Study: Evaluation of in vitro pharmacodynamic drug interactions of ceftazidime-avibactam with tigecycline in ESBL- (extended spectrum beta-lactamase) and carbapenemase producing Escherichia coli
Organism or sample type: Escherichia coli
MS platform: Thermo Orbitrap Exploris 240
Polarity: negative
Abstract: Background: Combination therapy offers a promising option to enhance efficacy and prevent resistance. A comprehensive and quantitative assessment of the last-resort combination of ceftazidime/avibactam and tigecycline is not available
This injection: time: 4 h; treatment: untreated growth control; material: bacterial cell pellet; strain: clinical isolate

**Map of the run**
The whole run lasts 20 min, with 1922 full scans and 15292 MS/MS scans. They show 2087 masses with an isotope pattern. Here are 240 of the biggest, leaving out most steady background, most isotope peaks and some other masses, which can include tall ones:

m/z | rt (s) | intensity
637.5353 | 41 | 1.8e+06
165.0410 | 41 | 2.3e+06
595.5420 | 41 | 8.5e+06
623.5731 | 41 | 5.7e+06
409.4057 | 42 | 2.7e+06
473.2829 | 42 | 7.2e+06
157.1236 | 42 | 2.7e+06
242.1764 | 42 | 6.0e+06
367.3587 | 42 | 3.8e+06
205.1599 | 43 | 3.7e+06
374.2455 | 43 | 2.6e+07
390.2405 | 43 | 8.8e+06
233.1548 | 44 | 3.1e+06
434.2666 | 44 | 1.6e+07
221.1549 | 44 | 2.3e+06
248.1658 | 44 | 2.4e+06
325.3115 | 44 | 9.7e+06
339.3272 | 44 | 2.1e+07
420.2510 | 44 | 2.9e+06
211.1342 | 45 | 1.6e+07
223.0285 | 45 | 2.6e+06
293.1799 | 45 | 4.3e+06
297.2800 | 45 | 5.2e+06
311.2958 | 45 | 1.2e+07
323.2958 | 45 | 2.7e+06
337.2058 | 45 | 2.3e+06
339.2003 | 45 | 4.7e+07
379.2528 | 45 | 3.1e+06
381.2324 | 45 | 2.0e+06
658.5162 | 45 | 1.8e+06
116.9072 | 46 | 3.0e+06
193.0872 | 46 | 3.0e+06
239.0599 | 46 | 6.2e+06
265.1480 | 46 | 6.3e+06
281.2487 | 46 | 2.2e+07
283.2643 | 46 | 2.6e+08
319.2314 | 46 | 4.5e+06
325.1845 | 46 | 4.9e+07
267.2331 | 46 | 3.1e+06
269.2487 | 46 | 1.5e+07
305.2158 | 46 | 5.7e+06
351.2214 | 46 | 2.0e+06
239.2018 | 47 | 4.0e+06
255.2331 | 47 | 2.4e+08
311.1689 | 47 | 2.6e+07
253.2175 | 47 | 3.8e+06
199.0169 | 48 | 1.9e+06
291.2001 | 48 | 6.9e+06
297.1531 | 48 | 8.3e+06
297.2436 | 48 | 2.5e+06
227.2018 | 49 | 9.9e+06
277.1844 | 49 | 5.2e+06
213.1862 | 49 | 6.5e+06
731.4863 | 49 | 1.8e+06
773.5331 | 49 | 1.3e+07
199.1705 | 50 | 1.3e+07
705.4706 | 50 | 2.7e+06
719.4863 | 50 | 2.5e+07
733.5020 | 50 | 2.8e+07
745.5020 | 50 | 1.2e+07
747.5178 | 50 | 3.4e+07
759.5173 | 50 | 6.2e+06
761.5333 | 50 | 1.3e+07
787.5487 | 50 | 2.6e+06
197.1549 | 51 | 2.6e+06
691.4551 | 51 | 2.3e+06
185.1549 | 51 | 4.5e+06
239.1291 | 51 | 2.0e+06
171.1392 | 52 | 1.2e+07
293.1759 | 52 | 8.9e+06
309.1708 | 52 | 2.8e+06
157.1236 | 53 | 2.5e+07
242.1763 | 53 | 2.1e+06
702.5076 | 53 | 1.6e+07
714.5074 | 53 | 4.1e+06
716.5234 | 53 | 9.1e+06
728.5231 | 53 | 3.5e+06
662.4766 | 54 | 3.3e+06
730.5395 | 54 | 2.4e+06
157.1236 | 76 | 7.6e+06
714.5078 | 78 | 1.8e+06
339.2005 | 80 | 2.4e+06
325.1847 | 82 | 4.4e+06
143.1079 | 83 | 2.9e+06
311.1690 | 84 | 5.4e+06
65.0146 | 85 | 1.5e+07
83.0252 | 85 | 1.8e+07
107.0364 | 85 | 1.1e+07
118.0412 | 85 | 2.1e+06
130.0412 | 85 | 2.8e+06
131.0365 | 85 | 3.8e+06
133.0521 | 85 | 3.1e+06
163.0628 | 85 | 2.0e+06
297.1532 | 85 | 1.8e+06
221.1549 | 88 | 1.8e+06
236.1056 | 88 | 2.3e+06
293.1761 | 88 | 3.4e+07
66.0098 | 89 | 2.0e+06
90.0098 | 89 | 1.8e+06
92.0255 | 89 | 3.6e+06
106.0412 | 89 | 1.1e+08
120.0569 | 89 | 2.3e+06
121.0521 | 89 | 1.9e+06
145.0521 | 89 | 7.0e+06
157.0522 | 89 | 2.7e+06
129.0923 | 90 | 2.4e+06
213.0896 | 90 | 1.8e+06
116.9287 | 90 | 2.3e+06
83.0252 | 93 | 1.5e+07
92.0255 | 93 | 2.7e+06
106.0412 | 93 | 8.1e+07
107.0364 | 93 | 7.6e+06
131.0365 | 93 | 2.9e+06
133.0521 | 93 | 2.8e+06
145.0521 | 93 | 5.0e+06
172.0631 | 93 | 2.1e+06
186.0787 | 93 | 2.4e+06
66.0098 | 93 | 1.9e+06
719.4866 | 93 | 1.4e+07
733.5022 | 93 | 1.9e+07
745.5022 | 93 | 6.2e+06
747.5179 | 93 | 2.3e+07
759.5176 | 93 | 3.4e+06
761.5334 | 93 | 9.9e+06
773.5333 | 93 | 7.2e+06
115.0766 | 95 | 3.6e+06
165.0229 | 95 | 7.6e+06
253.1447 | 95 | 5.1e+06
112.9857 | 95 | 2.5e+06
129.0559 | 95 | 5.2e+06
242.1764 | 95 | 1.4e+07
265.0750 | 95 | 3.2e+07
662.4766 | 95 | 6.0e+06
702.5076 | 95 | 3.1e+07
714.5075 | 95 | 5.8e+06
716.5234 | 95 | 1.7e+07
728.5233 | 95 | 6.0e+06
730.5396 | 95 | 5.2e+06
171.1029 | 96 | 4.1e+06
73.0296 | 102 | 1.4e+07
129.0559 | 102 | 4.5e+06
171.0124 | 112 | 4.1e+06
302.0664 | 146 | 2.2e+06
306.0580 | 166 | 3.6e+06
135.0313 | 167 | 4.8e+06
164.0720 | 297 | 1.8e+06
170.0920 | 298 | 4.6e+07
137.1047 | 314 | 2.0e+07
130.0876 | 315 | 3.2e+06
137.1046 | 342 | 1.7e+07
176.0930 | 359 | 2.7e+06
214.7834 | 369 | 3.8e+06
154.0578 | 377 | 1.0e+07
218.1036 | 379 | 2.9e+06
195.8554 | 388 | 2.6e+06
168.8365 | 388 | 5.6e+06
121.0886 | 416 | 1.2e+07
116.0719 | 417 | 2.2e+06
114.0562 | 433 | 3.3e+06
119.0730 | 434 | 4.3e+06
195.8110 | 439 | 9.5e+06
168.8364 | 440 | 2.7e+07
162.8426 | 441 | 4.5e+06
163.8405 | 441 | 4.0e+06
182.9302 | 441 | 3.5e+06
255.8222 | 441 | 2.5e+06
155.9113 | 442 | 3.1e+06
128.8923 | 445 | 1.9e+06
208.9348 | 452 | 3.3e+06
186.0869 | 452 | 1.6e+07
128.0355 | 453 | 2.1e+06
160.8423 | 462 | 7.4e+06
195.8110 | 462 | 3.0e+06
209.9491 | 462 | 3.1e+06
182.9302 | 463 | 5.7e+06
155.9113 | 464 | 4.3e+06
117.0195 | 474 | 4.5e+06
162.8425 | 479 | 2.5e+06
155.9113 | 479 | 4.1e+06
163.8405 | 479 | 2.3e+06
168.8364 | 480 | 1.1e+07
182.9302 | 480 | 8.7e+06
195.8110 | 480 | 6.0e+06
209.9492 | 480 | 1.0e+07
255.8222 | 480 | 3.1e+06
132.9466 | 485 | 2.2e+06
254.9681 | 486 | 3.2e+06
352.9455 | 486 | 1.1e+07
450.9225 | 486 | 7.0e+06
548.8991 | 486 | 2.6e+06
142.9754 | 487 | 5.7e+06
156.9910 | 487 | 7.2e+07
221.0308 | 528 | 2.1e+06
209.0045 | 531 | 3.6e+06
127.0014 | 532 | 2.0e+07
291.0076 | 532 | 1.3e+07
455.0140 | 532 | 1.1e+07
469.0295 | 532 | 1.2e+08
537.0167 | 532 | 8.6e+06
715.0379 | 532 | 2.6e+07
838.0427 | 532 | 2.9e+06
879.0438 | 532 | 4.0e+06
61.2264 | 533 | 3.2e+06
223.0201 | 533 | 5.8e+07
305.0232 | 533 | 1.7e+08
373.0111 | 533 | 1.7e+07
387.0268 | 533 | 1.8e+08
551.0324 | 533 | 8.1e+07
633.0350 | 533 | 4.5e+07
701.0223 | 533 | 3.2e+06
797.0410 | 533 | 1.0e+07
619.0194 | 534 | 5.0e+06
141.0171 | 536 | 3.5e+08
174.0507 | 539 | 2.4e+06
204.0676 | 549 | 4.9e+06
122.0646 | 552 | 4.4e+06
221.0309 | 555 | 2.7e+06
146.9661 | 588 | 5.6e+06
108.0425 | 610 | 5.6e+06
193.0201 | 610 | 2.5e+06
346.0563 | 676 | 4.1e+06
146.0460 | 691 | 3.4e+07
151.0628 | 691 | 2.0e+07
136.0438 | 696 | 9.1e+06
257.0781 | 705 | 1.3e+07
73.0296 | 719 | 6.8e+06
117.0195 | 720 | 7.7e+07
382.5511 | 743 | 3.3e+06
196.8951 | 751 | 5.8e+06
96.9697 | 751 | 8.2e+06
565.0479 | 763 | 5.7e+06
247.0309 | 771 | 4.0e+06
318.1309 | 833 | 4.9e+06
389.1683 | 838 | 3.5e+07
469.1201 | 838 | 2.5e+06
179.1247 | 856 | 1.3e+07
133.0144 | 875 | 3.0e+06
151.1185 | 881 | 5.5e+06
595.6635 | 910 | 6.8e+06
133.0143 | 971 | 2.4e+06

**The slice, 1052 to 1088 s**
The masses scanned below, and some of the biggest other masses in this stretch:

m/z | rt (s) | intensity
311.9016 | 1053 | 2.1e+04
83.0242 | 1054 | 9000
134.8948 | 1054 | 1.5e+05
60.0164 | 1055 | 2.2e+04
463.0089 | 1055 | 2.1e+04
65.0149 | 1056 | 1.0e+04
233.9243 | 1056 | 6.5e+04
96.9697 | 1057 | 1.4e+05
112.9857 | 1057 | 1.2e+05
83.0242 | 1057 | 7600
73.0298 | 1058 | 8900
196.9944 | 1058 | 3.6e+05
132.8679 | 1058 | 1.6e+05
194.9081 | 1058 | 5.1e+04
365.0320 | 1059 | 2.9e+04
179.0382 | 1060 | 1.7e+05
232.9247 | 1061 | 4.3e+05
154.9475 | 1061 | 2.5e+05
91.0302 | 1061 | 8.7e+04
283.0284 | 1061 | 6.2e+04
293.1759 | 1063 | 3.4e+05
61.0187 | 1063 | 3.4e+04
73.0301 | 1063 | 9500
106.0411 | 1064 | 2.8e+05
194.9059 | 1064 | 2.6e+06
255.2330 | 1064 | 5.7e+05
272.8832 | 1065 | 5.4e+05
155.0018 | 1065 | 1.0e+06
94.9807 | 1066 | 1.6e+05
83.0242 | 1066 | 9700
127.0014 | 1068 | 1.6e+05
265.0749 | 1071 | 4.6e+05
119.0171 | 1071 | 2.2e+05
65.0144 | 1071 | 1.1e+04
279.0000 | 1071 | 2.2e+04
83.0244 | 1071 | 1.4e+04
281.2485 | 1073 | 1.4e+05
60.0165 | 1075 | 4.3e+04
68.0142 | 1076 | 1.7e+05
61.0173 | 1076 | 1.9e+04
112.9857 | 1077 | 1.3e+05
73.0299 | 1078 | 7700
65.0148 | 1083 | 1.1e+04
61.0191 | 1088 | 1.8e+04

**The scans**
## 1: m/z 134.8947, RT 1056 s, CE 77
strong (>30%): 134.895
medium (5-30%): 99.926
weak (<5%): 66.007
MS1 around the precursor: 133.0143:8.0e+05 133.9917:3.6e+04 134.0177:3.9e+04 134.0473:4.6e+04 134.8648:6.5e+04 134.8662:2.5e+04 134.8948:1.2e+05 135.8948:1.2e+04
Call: Likely inorganic or metal-containing ion. This scan alone may not settle the call. The spectrum may be mixed.

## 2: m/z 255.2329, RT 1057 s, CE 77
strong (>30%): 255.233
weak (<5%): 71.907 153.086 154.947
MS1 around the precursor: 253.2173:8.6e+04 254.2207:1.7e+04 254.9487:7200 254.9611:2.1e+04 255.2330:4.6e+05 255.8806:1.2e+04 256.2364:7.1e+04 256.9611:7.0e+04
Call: Composition C16H31O2-; not identified further.

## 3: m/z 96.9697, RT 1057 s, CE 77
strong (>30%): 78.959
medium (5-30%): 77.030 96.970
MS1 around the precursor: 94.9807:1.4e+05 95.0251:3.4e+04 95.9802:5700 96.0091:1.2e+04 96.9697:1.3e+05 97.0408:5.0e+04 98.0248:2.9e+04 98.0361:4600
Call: Tentative composition CH2ClO3-. This scan alone may not settle the call.
Fragment ions: m/z 96.970 CH2ClO3- precursor; m/z 78.959 CClO2- loss of H2O
Structure candidates for CH3ClO3 [M-H]-, most likely first: 30% chloromethanetriol, OC(O)(O)Cl; 70% none of these

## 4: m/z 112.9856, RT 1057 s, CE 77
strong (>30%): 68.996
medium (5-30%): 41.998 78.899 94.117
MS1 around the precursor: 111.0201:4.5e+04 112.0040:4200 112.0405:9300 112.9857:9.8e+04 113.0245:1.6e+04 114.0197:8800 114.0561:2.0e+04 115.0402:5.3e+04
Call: C2F3O2-; most likely C2HF3O2 as [M-H]-. No structure assigned. Class: Carboxylic acids and derivatives.
Fragment ions: m/z 68.996 CF3- loss of CO2
Structure candidates for C2HF3O2 [M-H]-, most likely first: 49% Trifluoroacetic acid, O=C(O)C(F)(F)F; 11% 2,2-difluoro-2-hydroxyacetyl fluoride, O=C(F)C(O)(F)F; 5% 3,3,4-trifluorodioxetane, FC1OOC1(F)F; 35% none of these

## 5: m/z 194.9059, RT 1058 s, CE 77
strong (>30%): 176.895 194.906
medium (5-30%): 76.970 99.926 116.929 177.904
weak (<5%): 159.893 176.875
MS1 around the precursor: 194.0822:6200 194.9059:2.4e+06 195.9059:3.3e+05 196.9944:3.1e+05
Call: Likely inorganic or metal-containing ion.

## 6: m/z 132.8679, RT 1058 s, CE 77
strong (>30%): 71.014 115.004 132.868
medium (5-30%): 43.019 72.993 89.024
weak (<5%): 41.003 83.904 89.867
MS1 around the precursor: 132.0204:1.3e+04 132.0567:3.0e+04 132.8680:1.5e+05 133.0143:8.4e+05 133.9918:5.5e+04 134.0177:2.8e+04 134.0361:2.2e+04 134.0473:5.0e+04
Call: No confident match or formula. The spectrum may be mixed.

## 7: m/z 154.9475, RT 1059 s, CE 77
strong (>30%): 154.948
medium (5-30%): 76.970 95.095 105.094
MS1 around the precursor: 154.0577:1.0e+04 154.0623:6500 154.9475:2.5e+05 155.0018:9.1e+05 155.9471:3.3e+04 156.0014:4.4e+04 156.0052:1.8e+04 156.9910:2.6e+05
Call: Tentative composition C2H3O4S2-. This scan alone may not settle the call. The spectrum may be mixed.
Fragment ions: m/z 154.948 C2H3O4S2- precursor; m/z 76.970 CHO2S- loss of CH2O2S

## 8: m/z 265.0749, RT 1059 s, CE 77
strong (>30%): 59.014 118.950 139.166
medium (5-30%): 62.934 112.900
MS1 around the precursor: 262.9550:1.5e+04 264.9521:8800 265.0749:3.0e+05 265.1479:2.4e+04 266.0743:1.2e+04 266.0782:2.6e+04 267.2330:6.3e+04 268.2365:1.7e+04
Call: Composition C10H17O6S-; not identified further. This scan alone may not settle the call. Much of the strong signal is not assigned to this ion.

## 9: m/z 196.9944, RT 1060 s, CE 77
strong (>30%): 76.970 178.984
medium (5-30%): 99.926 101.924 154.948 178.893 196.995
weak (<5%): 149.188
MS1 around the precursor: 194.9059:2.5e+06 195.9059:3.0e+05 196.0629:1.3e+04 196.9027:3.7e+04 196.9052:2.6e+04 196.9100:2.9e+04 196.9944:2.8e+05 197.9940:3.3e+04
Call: Likely inorganic or metal-containing ion.

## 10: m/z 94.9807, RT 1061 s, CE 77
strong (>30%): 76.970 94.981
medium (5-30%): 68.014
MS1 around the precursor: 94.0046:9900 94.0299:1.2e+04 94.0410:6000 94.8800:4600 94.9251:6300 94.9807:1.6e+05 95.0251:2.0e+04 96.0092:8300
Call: Composition CH3O3S-; not identified further. This scan alone may not settle the call.
Fragment ions: m/z 94.981 CH3O3S- precursor; m/z 76.970 CHO2S- loss of H2O
Structure candidates for CH4O3S [M-H]-, most likely first: 23% Methanesulfonic acid, CS(=O)(=O)O; 3% C=S(=O)(O)O; 74% none of these

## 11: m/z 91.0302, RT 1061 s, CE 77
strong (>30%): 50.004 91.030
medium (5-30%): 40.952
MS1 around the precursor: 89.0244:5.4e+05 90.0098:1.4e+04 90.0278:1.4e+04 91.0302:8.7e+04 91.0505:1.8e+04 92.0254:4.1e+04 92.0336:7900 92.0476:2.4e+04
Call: C5H3N2-; most likely C5H4N2 as [M-H]-. No structure assigned. This scan alone may not settle the call.
Fragment ions: m/z 91.030 C5H3N2- precursor; m/z 50.004 C3N- loss of C2H3N
Structure candidates for C5H4N2 [M-H]-, most likely first: 34% Pyrrole-2-carbonitrile, N#Cc1ccc[nH]1; 7% 1H-pyrrole-3-carbonitrile, N#Cc1cc[nH]c1; 3% pent-2-enedinitrile, N#CC=CCC#N; 56% none of these

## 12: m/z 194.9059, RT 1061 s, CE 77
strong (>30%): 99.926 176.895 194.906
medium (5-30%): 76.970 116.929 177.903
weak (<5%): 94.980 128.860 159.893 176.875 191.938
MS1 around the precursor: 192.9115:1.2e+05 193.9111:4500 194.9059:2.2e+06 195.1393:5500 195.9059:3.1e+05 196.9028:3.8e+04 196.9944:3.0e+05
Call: Likely inorganic or metal-containing ion.

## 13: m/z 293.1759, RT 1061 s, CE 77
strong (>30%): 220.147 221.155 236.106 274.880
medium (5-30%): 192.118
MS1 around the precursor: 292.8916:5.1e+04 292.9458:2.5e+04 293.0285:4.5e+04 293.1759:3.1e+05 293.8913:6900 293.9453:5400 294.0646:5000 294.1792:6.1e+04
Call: Ranked ion formulas (unconfirmed): C17H25O4- 0.86. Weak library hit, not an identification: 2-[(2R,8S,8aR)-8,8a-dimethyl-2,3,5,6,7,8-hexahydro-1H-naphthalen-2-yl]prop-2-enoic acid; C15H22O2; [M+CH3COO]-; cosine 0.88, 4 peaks.

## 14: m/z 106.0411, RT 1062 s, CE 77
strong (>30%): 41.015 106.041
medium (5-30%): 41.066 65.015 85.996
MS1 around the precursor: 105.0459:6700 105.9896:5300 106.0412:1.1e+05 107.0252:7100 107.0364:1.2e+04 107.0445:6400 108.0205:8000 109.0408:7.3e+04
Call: C5H4N3-; most likely C5H5N3 as [M-H]-. No structure assigned.
Fragment ions: m/z 106.041 C5H4N3- precursor; m/z 65.015 C3HN2- loss of C2H3N

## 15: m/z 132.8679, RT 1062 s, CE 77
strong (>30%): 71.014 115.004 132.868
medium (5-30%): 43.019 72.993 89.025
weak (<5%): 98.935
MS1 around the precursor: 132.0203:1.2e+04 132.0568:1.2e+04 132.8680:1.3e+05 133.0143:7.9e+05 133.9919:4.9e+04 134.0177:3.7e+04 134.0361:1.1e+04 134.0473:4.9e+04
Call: Unassigned. The spectrum may be mixed.

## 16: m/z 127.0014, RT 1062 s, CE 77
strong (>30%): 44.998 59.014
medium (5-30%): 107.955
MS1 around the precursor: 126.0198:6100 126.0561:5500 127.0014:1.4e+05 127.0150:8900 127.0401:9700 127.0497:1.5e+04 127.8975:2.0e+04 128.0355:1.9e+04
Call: Likely salt cluster ion: C3H4O4Na-. This scan alone may not settle the call.

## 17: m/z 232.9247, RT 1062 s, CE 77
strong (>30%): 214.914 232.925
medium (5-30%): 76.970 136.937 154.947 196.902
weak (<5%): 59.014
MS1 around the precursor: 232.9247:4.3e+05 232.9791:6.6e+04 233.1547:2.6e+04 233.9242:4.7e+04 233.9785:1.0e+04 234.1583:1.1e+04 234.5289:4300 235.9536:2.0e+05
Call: Likely inorganic or metal-containing ion.

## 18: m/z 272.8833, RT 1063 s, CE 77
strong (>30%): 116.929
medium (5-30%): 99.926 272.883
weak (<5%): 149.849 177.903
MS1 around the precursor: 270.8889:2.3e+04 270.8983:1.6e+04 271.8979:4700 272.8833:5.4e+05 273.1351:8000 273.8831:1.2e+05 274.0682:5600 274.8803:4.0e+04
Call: Likely inorganic or metal-containing ion. This scan alone may not settle the call.

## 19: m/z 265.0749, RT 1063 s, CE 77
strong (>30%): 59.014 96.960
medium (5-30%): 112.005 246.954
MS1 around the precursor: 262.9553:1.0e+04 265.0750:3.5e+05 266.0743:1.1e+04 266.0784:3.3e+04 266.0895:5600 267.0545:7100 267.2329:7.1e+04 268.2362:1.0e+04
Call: Tentative composition C10H17O6S-.
Fragment ions: m/z 96.960 HO4S- loss of C10H16O2; m/z 59.014 C2H3O2-

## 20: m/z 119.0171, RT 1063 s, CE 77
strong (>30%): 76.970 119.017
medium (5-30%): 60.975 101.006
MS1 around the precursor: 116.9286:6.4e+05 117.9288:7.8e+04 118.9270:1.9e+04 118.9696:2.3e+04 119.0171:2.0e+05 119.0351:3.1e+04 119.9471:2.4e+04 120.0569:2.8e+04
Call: Tentative composition C4H7O2S-. Class: Sulfonyls.
Fragment ions: m/z 119.017 C4H7O2S- precursor; m/z 101.006 C4H5OS- loss of H2O; m/z 76.970 CHO2S- loss of C3H6; m/z 60.975 CHOS- loss of C3H6O

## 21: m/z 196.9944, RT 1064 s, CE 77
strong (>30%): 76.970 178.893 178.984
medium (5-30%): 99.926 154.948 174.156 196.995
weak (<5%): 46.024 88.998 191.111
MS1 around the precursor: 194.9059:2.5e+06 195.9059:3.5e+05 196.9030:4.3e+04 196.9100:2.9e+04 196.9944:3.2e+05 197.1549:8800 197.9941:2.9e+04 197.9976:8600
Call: Likely inorganic or metal-containing ion.

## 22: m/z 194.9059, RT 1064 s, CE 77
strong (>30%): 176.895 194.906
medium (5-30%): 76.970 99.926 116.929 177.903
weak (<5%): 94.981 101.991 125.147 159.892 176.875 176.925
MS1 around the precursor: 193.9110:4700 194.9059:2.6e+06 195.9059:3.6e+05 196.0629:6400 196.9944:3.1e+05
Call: Likely inorganic or metal-containing ion.

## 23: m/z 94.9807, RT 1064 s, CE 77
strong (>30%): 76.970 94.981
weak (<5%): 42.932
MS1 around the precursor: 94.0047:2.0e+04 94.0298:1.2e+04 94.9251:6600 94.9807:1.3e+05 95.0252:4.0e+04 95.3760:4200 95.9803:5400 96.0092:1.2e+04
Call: CH3O3S-; most likely CH4O3S as [M-H]-. No structure assigned. This scan alone may not settle the call.
Fragment ions: m/z 94.981 CH3O3S- precursor; m/z 76.970 CHO2S- loss of H2O
Structure candidates for CH4O3S [M-H]-, most likely first: 29% Methanesulfonic acid, CS(=O)(=O)O; 5% C=S(=O)(O)O; 66% none of these

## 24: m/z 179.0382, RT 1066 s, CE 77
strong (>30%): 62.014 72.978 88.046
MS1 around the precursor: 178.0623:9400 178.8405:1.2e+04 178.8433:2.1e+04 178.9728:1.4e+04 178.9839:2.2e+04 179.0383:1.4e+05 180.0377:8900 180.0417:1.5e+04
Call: Tentative composition C6H11O4S-. This scan alone may not settle the call. Much of the strong signal is not assigned to this ion.

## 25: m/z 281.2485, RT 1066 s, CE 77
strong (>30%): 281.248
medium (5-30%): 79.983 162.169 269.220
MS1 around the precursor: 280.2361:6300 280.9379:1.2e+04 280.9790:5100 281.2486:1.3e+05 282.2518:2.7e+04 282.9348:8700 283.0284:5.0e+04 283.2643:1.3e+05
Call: Composition C18H33O2-; not identified further.

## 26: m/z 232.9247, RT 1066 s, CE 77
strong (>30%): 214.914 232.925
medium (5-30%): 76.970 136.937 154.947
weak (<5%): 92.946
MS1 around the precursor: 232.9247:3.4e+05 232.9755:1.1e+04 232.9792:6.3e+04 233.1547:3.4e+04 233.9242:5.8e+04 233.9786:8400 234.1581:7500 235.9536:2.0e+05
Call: Likely inorganic or metal-containing ion.

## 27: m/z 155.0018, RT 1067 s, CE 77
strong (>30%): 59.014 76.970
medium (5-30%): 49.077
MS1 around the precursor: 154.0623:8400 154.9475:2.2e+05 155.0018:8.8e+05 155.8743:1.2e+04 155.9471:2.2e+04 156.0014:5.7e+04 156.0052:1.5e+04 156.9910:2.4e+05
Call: Tentative composition C3H7O5S-.
Fragment ions: m/z 76.970 CHO2S- loss of C2H6O3; m/z 59.014 C2H3O2- loss of CH4O3S
Structure candidates for C3H8O5S [M-H]-, most likely first: 14% methyl 2,2-dihydroxyethanesulfonate, COS(=O)(=O)CC(O)O; 86% none of these

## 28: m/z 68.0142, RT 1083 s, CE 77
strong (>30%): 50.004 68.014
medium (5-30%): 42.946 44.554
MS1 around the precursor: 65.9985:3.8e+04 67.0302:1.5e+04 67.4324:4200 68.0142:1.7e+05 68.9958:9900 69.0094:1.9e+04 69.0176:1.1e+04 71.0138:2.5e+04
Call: C3H2NO-; most likely C3H3NO as [M-H]-. No structure assigned. This scan alone may not settle the call.
Fragment ions: m/z 68.014 C3H2NO- precursor; m/z 50.004 C3N- loss of H2O

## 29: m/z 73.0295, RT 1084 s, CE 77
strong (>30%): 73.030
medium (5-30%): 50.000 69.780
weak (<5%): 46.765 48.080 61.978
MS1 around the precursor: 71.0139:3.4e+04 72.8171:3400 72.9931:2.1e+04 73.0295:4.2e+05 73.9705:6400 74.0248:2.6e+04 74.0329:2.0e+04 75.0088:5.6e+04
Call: Composition C3H5O2-; not identified further. This scan alone may not settle the call.

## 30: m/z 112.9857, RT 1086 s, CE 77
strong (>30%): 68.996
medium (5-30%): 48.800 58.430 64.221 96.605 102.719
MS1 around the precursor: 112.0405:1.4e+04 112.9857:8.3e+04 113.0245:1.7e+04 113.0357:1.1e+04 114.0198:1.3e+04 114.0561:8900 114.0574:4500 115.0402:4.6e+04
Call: Likely Trifluoroacetic acid, O=C(O)C(F)(F)F (C2HF3O2, [M-H]-). Class: Carboxylic acids and derivatives. This scan alone may not settle the call.
Fragment ions: m/z 68.996 CF3- loss of CO2
Structure candidates for C2HF3O2 [M-H]-, most likely first: 77% Trifluoroacetic acid, O=C(O)C(F)(F)F; 23% none of these

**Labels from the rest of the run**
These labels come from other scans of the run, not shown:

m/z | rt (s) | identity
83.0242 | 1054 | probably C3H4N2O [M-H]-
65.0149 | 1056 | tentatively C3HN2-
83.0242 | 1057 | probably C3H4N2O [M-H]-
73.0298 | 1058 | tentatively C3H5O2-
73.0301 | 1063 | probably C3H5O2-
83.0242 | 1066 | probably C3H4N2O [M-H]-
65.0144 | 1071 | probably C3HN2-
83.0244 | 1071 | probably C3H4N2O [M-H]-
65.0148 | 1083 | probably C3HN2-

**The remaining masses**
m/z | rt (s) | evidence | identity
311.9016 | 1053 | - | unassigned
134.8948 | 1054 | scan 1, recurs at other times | probably an inorganic or metal-containing ion (perhaps background, or a peak's tail)
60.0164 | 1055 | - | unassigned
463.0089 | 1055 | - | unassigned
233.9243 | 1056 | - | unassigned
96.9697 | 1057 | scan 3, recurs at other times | tentatively CH2ClO3- (perhaps background, or a peak's tail)
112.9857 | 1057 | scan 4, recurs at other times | probably C2HF3O2 [M-H]- (perhaps background, or a peak's tail)
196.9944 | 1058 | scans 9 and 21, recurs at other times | probably an inorganic or metal-containing ion (perhaps background, or a peak's tail)
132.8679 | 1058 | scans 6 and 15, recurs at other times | unassigned (perhaps background, or a peak's tail)
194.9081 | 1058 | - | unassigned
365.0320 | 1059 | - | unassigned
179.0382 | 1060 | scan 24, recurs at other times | tentatively C6H11O4S- (the spectrum may be mixed) (perhaps background, or a peak's tail)
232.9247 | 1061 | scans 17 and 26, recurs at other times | probably an inorganic or metal-containing ion (perhaps background, or a peak's tail)
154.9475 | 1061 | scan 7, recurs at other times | tentatively C2H3O4S2- (the spectrum may be mixed) (perhaps background, or a peak's tail)
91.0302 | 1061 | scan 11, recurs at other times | probably C5H4N2 [M-H]- (perhaps background, or a peak's tail)
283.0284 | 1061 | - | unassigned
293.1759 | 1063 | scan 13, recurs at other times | unassigned (perhaps background, or a peak's tail)
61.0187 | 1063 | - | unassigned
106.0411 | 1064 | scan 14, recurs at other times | probably C5H5N3 [M-H]- (perhaps background, or a peak's tail)
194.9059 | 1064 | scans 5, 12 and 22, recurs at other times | probably an inorganic or metal-containing ion (perhaps background, or a peak's tail)
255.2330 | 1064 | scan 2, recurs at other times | probably C16H31O2- (perhaps background, or a peak's tail)
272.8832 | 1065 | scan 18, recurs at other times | probably an inorganic or metal-containing ion (perhaps background, or a peak's tail)
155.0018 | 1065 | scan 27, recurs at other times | tentatively C3H7O5S- (perhaps background, or a peak's tail)
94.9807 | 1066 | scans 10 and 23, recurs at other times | probably CH4O3S [M-H]- (perhaps background, or a peak's tail)
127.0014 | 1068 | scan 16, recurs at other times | probably a salt cluster ion (perhaps background, or a peak's tail)
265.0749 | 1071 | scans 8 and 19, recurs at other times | probably C10H17O6S- (the spectrum may be mixed) (perhaps background, or a peak's tail)
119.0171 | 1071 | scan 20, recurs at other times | tentatively C4H7O2S- (perhaps background, or a peak's tail)
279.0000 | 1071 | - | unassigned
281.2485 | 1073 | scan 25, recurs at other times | probably C18H33O2- (perhaps background, or a peak's tail)
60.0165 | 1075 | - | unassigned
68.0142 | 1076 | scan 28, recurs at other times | probably C3H3NO [M-H]- (perhaps background, or a peak's tail)
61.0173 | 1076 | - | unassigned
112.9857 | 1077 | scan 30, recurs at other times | likely Trifluoroacetic acid, C2HF3O2 [M-H]-, usually a lab contaminant (perhaps background, or a peak's tail)
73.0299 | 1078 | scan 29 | probably C3H5O2-
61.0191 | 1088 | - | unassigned